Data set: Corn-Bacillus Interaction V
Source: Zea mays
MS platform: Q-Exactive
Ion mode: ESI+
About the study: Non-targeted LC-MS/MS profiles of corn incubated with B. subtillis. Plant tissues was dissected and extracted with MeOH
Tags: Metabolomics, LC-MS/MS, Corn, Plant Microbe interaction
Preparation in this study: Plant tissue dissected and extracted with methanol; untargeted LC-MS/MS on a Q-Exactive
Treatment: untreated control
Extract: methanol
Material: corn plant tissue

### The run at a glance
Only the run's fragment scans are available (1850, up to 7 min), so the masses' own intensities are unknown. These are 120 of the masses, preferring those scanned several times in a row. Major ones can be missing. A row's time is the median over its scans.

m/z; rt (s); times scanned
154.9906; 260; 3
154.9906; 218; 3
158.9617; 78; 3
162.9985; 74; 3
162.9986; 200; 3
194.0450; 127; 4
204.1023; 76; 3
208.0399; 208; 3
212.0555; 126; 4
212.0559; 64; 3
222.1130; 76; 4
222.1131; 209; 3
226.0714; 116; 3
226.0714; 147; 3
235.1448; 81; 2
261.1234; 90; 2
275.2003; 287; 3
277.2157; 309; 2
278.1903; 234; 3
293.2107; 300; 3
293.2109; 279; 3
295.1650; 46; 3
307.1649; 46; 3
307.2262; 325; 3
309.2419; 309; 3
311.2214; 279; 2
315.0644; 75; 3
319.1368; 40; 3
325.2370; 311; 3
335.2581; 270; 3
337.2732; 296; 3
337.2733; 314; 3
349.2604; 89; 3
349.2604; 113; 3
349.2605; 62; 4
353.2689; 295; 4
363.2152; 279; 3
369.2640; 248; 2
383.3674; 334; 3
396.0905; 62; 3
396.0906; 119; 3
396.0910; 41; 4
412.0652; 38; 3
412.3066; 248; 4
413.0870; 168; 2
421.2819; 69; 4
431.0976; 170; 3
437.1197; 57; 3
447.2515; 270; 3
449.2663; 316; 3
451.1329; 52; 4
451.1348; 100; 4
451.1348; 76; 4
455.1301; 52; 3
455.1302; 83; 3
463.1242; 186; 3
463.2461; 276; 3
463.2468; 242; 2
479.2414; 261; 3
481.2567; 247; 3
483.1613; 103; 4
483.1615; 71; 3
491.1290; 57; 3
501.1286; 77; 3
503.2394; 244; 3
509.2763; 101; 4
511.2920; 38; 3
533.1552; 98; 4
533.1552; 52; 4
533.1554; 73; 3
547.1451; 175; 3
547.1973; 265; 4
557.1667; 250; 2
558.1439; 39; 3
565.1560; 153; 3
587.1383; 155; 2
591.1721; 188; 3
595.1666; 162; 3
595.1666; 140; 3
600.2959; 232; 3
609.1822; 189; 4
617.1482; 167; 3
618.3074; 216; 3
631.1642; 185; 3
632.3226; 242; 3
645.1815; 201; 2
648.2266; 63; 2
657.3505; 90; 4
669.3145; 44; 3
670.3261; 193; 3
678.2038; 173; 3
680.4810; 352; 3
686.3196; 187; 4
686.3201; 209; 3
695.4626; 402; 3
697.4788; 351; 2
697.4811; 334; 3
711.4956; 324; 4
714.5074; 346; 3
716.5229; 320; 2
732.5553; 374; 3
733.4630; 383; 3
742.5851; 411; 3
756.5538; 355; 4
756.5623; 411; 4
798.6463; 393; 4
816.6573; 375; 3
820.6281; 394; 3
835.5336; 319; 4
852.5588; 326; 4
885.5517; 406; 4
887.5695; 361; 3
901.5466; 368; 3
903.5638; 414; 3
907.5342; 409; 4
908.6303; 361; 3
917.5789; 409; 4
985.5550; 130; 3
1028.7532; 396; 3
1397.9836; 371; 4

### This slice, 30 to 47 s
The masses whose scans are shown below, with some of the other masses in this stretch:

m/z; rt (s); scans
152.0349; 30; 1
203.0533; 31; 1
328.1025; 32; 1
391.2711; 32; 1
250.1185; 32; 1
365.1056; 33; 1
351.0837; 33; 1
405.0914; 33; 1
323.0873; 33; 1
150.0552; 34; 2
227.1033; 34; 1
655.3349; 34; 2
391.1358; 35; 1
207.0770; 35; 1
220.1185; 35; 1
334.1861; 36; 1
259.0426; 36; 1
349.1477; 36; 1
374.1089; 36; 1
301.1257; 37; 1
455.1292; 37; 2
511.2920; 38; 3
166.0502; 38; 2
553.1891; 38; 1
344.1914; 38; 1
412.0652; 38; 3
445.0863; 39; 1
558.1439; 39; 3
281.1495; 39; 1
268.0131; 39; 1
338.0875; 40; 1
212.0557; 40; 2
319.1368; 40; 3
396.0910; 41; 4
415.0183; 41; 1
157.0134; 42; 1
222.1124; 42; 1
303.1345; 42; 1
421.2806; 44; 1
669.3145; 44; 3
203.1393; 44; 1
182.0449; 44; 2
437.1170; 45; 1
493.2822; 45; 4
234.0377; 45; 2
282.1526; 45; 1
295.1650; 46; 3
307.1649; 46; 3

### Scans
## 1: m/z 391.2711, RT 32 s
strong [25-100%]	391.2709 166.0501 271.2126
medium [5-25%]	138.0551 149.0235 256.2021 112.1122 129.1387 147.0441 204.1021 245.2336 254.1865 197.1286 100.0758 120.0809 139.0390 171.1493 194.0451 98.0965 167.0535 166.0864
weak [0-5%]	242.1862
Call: Best ion formula, uncertain: C21H35N4O3+. (p = 0.56).
Peak formulas, by exact mass:
391.2709 precursor
271.2126 C13H27N4O2+
256.2021 C13H26N3O2+
254.1865 C13H24N3O2+
245.2336 C12H29N4O+
242.1862 C12H24N3O2+
204.1021 C12H14NO2+
197.1286 C10H17N2O2+
171.1493 C9H19N2O+
166.0864 C9H12NO2+
166.0501 C8H8NO3+
149.0235 C8H5O3+
147.0441 C9H7O2+
139.0390 C7H7O3+
138.0551 C7H8NO2+
129.1387 C7H17N2+
120.0809 C8H10N+
112.1122 C7H14N+
100.0758 C5H10NO+
98.0965 C6H12N+

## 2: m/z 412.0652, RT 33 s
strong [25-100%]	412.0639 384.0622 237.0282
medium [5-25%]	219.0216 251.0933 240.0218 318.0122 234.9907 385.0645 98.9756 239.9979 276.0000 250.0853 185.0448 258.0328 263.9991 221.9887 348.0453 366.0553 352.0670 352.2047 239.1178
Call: Best ion formula, uncertain: C15H19KNO10+. This ion alone may not settle the call.

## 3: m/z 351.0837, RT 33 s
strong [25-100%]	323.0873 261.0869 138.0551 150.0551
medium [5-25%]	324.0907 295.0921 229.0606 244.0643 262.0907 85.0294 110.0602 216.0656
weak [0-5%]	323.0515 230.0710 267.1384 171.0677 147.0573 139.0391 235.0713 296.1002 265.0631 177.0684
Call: Neutral losses: CO to 323.0873. By mass alone: 85.0294 C4H5O2+. No formula scored well. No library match.

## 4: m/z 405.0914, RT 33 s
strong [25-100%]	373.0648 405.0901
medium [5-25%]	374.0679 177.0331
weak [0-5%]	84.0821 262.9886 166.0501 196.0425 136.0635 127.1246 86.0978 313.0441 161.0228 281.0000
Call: Neutral losses: CH4O to 373.0648. Tentative formulas, best first: C22H17N2O4S+ 0.12. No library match.

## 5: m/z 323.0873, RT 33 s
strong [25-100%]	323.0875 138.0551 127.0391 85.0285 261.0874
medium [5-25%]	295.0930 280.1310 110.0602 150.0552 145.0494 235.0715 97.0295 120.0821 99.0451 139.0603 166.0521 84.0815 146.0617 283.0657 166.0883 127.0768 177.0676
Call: Neutral losses: CO to 295.0930. Tentative formulas, best first: C14H15N2O7+ 0.52. If right, neutral C14H14N2O7, [M+H]+. Under C14H15N2O7+: peaks explained: 295.0930 C13H15N2O6+, 261.0874 C13H13N2O4+, 235.0715 C11H11N2O4+, 150.0552 C8H8NO2+, 145.0494 C6H9O4+, 138.0551 C7H8NO2+, 127.0391 C6H7O3+, 110.0602 C6H8NO+, 99.0451 C5H7O2+, 97.0295 C5H5O2+, 85.0285 C4H5O2+, 84.0815 C5H10N+. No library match.

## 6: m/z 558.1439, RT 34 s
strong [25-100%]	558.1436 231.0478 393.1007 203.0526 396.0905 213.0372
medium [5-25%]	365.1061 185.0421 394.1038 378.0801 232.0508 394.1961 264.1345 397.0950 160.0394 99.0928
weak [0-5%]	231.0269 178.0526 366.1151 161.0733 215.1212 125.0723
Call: C21H29NNaO15+; most likely C21H29NO15 as [M+Na]+. No structure assigned. (p = 0.77).
Peak formulas, by exact mass:
558.1436 precursor
396.0905 C15H19NNaO10+
378.0801 C15H17NNaO9+
366.1151 C15H21NNaO8+
264.1345 C16H19NNaO+
231.0478 C7H12NaO7+
231.0269 C10H8NaO5+
213.0372 C7H10NaO6+
203.0526 C6H12NaO6+
185.0421 C6H10NaO5+
160.0394 C9H6NO2+

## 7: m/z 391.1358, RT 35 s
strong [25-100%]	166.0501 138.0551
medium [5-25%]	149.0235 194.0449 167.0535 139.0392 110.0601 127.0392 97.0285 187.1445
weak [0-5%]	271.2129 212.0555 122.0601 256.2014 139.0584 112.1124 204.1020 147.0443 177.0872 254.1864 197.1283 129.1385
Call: [M+NH4]+ of C15H19NO10; a weak lead is DIMBOA + O-Hex, COc1ccc2c(c1)OC(OC1OC(CO)C(O)C(O)C1O)C(=O)N2O or something close to it. (p = 0.69).
Peak formulas, by exact mass:
194.0449 C9H8NO4+
187.1445 C9H19N2O2+
166.0501 C8H8NO3+
149.0235 C8H5O3+
139.0392 C7H7O3+
138.0551 C7H8NO2+
127.0392 C6H7O3+
110.0601 C6H8NO+
97.0285 C5H5O2+

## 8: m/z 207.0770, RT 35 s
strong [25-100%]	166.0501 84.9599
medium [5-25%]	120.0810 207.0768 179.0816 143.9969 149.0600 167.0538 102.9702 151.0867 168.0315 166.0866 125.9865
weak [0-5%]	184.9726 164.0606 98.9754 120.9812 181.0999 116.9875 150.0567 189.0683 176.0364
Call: Best ion formula, uncertain: C10H11N2O3+. A better scan would help confirm this. (p = 0.77).
Peak formulas, by exact mass:
207.0768 precursor
179.0816 C9H11N2O2+ loss of CO
166.0501 C8H8NO3+ loss of C2H3N
151.0867 C8H11N2O+ loss of C2O2
149.0600 C9H9O2+ loss of CH2N2O
120.0810 C8H10N+ loss of C2HNO3

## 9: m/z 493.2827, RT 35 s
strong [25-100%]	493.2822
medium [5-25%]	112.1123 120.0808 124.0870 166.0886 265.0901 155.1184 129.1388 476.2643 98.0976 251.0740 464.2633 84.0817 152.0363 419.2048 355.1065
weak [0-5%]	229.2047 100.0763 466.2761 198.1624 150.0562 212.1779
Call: Best ion formula, uncertain: C28H37N4O4+. (p = 0.56).
Peak formulas, by exact mass:
493.2822 precursor
265.0901 C20H11N+•
155.1184 C8H15N2O+
129.1388 C7H17N2+
124.0870 C6H10N3+
120.0808 C8H10N+
112.1123 C7H14N+
100.0763 C5H10NO+
84.0817 C5H10N+
Chance of each structure for C28H36N4O4 [M+H]+:
O=C1C2c3cc(ccc3OC2c2ccc(O)cc2)C2CC(O)=NCCCN1CCCCNCCCN2, p=0.19
O=C1CC2NCCCNCCCCN(CCCN1)C(=O)C=Cc1ccc(O)c(c1)Oc1ccc2cc1, p=0.12
something else, p=0.69

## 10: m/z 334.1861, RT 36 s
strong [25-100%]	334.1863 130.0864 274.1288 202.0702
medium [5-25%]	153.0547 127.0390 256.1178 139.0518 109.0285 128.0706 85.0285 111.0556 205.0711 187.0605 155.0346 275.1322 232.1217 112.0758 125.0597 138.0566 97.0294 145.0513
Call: By mass alone: 111.0556 C5H7N2O+, 97.0294 C5H5O2+, 85.0285 C4H5O2+. No formula scored well. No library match.

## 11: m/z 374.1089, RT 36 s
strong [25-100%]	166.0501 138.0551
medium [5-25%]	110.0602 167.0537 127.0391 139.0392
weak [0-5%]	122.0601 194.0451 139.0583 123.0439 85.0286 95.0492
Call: Comes out with scan 7, and together they fit one molecule, C15H19NO10, as [M+NH4]+ there and [M+H]+ here. Likely DIMBOA + O-Hex, COc1ccc2c(c1)OC(OC1OC(CO)C(O)C(O)C1O)C(=O)N2O or a close isomer (C15H19NO10, [M+H]+). (p = 0.72).
Peak formulas, by exact mass:
194.0451 C9H8NO4+
166.0501 C8H8NO3+
139.0392 C7H7O3+
138.0551 C7H8NO2+
127.0391 C6H7O3+
122.0601 C7H8NO+
110.0602 C6H8NO+

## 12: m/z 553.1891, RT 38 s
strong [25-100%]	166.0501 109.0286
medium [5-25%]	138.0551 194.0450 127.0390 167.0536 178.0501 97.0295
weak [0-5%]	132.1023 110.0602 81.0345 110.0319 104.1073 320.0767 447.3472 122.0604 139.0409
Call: Elutes with scan 6, and the two masses fit one molecule, C21H29NO15, as [M+Na]+ there and [M+NH4]+ here. That would make the ion C21H33N2O15+.
Peak formulas, by exact mass:
194.0450 C9H8NO4+
178.0501 C9H8NO3+
166.0501 C8H8NO3+
138.0551 C7H8NO2+
132.1023 C6H14NO2+
127.0390 C6H7O3+
110.0602 C6H8NO+
109.0286 C6H5O2+
97.0295 C5H5O2+
81.0345 C5H5O+

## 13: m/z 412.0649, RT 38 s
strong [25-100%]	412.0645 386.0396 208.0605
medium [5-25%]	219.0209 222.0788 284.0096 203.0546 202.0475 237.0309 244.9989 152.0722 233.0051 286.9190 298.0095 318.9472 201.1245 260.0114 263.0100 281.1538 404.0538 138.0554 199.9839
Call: Elutes with scan 11, and together they fit one molecule, C15H19NO10, as [M+H]+ there and [M+K]+ here. The ion is then C15H19KNO10+.
Peak formulas, by exact mass:
412.0645 precursor
284.0096 C13H9KO5+•
263.0100 C14H8KO3+
237.0309 C13H10KO2+
233.0051 C6H10KO7+
219.0209 C13H8KO+
208.0605 C10H10NO4+
203.0546 C8H11O6+
202.0475 C6H13KNO4+
138.0554 C7H8NO2+

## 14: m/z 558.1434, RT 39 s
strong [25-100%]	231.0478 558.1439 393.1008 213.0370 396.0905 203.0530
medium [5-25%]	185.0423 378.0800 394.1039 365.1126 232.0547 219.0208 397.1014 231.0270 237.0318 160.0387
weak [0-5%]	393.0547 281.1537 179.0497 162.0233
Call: C21H29NNaO15+; most likely C21H29NO15 as [M+Na]+. No structure assigned. (p = 0.77).
Peak formulas, by exact mass:
558.1439 precursor
396.0905 C15H19NNaO10+
378.0800 C15H17NNaO9+
231.0478 C7H12NaO7+
231.0270 C10H8NaO5+
213.0370 C7H10NaO6+
203.0530 C6H12NaO6+
185.0423 C6H10NaO5+
160.0387 C9H6NO2+

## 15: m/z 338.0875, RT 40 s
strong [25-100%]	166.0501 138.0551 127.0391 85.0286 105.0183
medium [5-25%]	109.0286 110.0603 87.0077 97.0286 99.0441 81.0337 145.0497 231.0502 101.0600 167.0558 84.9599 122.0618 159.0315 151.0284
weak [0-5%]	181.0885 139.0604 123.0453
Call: Best ion formula, uncertain: C15H16NO8+. (p = 0.61).
Peak formulas, by exact mass:
231.0502 C9H11O7+
166.0501 C8H8NO3+
145.0497 C6H9O4+
138.0551 C7H8NO2+
127.0391 C6H7O3+
110.0603 C6H8NO+
109.0286 C6H5O2+
105.0183 C3H5O4+
101.0600 C5H9O2+
99.0441 C5H7O2+
97.0286 C5H5O2+
87.0077 C3H3O3+
85.0286 C4H5O2+
81.0337 C5H5O+

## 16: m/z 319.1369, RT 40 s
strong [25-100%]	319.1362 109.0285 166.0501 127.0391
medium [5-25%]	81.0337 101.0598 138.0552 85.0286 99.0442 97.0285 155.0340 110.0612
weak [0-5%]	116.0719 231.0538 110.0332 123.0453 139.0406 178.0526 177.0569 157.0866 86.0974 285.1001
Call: C12H24NaO8+; most likely C12H24O8 as [M+Na]+. No structure assigned. A better scan would help confirm this. (p = 0.79).
Peak formulas, by exact mass:
319.1362 precursor
155.0340 C7H7O4+
127.0391 C6H7O3+
109.0285 C6H5O2+
101.0598 C5H9O2+
99.0442 C5H7O2+
97.0285 C5H5O2+
85.0286 C4H5O2+
81.0337 C5H5O+

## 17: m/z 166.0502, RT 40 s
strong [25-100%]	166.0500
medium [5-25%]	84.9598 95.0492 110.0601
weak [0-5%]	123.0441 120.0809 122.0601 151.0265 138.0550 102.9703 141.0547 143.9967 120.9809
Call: Composition C8H8NO3+; not identified further. May be an in-source fragment. (p = 1.00).
Peak formulas, by exact mass:
166.0500 precursor
151.0265 C7H5NO3+•
138.0550 C7H8NO2+ loss of CO
123.0441 C7H7O2+ loss of HNCO
122.0601 C7H8NO+ loss of CO2
110.0601 C6H8NO+ loss of C2O2
95.0492 C6H7O+ loss of C2HNO2

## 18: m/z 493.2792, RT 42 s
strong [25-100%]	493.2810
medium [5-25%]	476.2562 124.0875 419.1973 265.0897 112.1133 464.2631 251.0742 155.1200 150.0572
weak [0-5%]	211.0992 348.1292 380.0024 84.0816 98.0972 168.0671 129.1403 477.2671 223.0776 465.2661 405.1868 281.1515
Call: C28H37N4O4+; most likely C28H36N4O4 as [M+H]+. No structure assigned. (p = 0.93).
Peak formulas, by exact mass:
493.2810 precursor
476.2562 C28H34N3O4+ loss of NH3
419.1973 C25H27N2O4+ loss of C3H10N2
281.1515 C14H21N2O4+
265.0897 C20H11N+•
124.0875 C6H10N3+
98.0972 C6H12N+
84.0816 C5H10N+
Chance of each structure for C28H36N4O4 [M+H]+:
O=C1C2c3cc(ccc3OC2c2ccc(O)cc2)C2CC(O)=NCCCN1CCCCNCCCN2, p=0.49
O=C1CC2NCCCNCCCCN(CCCN1)C(=O)C1c3c(cccc32)OC1c1ccc(O)cc1, p=0.05
O=C1CC2NCCCNCCCCN(CCCN1)C(=O)C=Cc1ccc(O)c(c1)Oc1ccc2cc1, p=0.04
something else, p=0.42

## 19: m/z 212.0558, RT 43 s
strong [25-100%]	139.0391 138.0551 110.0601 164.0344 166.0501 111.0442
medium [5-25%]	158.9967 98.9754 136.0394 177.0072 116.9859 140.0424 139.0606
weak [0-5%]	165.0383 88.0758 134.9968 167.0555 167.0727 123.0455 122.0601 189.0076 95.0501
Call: [M+H]+ of C9H9NO5, probably DIMBOA, COc1ccc2c(c1)OC(O)C(=O)N2O. (p = 0.72).
Peak formulas, by exact mass:
166.0501 C8H8NO3+ loss of CH2O2
164.0344 C8H6NO3+ loss of CH4O2
139.0391 C7H7O3+ loss of C2H3NO2
138.0551 C7H8NO2+ loss of C2H2O3
136.0394 C7H6NO2+ loss of C2H4O3
111.0442 C6H7O2+
110.0601 C6H8NO+
Chance of each structure for C9H9NO5 [M+H]+:
DIMBOA, COc1ccc2c(c1)OC(O)C(=O)N2O, p=0.72
2,5-dihydroxy-7-methoxy-4H-1,4-benzoxazin-3-one, COc1cc(O)c2c(c1)OC(O)C(=O)N2, p=0.03
something else, p=0.25

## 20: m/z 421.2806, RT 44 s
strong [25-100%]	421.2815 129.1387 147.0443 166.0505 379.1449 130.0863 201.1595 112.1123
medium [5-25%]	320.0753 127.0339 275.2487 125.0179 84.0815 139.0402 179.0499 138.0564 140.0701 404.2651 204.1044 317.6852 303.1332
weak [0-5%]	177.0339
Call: Best ion formula, uncertain: C22H37N4O4+. A better scan would help confirm this. (p = 0.75).
Peak formulas, by exact mass:
421.2815 precursor
275.2487 C18H31N2+
201.1595 C10H21N2O2+
179.0499 C13H7O+
166.0505 C8H8NO3+
147.0443 C9H7O2+
140.0701 C7H10NO2+
130.0863 C6H12NO2+
129.1387 C7H17N2+
112.1123 C7H14N+
84.0815 C5H10N+

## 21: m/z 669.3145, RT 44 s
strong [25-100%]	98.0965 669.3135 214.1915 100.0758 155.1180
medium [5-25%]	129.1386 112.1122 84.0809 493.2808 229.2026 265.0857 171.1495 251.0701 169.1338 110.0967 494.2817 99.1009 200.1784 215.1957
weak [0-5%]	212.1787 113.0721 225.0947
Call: C34H45N4O10+; most likely C34H44N4O10 as [M+H]+. No structure assigned. (p = 0.75).
Peak formulas, by exact mass:
669.3135 precursor
493.2808 C28H37N4O4+
265.0857 C17H13O3+
251.0701 C16H11O3+
229.2026 C11H25N4O+
214.1915 C11H24N3O+
171.1495 C9H19N2O+
169.1338 C9H17N2O+
155.1180 C8H15N2O+
129.1386 C7H17N2+
113.0721 C5H9N2O+
112.1122 C7H14N+
110.0967 C7H12N+
100.0758 C5H10NO+
98.0965 C6H12N+
84.0809 C5H10N+

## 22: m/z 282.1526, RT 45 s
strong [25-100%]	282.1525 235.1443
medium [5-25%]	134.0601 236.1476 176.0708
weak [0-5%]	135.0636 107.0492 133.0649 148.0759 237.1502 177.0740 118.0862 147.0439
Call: Best ion formula, uncertain: C14H21N2O4+. The selected precursor is its M+1 isotope peak. (p = 0.71)

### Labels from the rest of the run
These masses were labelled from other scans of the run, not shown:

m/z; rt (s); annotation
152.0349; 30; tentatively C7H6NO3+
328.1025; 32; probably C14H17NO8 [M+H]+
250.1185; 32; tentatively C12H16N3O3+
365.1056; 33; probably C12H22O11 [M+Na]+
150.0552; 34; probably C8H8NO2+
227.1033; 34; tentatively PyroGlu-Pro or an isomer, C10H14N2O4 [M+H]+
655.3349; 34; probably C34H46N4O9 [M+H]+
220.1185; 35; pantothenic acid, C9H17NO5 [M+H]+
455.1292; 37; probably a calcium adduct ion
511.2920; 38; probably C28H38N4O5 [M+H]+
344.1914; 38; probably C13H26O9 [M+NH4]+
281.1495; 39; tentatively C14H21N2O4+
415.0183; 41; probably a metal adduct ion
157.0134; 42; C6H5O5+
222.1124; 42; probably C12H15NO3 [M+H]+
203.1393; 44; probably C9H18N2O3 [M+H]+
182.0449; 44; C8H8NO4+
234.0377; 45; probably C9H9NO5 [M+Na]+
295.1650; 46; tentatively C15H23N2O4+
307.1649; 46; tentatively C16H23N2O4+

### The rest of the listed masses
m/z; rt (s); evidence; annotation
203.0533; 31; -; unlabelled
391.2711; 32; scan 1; tentatively C21H35N4O3+
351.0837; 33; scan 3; unlabelled
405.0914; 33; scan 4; unlabelled
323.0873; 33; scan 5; unlabelled
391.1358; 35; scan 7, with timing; probably [M+NH4]+ of the molecule that gives 374.1089 (likely DIMBOA + O-Hex or an isomer)
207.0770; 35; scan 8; tentatively C10H11N2O3+
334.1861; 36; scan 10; unlabelled
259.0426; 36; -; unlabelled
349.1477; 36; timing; probably [M+Na]+ of the molecule that gives 344.1914 (C13H26O9)
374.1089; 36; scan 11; likely DIMBOA + O-Hex or an isomer, C15H19NO10 [M+H]+
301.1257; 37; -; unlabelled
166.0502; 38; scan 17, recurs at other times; C8H8NO3+ (perhaps background, or a peak's tail)
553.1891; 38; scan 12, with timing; probably [M+NH4]+ of the molecule that gives 558.1439 (C21H29NO15)
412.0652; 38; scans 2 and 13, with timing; probably [M+K]+ of the molecule that gives 374.1089 (likely DIMBOA + O-Hex or an isomer)
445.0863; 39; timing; probably [2M+Na]+ of the molecule that gives 212.0557 (likely DIMBOA)
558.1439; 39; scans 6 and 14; probably C21H29NO15 [M+Na]+
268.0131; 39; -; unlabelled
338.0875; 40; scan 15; tentatively C15H16NO8+
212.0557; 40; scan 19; likely DIMBOA, C9H9NO5 [M+H]+
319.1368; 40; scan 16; probably C12H24O8 [M+Na]+
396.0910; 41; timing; probably [M+Na]+ of the molecule that gives 374.1089 (likely DIMBOA + O-Hex or an isomer)
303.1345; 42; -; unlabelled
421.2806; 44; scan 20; tentatively C22H37N4O4+
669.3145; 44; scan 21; probably C34H44N4O10 [M+H]+
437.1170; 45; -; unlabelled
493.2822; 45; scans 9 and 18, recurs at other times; probably C28H36N4O4 [M+H]+ (perhaps background, or a peak's tail)
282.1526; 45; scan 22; perhaps an isotope peak of C14H21N2O4+

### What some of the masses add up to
- At 36 s, 4 masses probably come from one molecule, likely DIMBOA + O-Hex or an isomer (C15H19NO10): 374.1089 [M+H]+, 396.0910 [M+Na]+, 391.1358 [M+NH4]+ and 412.0652 [M+K]+.
- At 38 s, 2 masses probably come from one molecule, C13H26O9: 344.1914 [M+NH4]+ and 349.1477 [M+Na]+.
- At 39 s, 2 masses probably come from one molecule, C21H29NO15: 558.1439 [M+Na]+ and 553.1891 [M+NH4]+.
- At 40 s, 2 masses probably come from one molecule, likely DIMBOA (C9H9NO5): 212.0557 [M+H]+ and 445.0863 [2M+Na]+.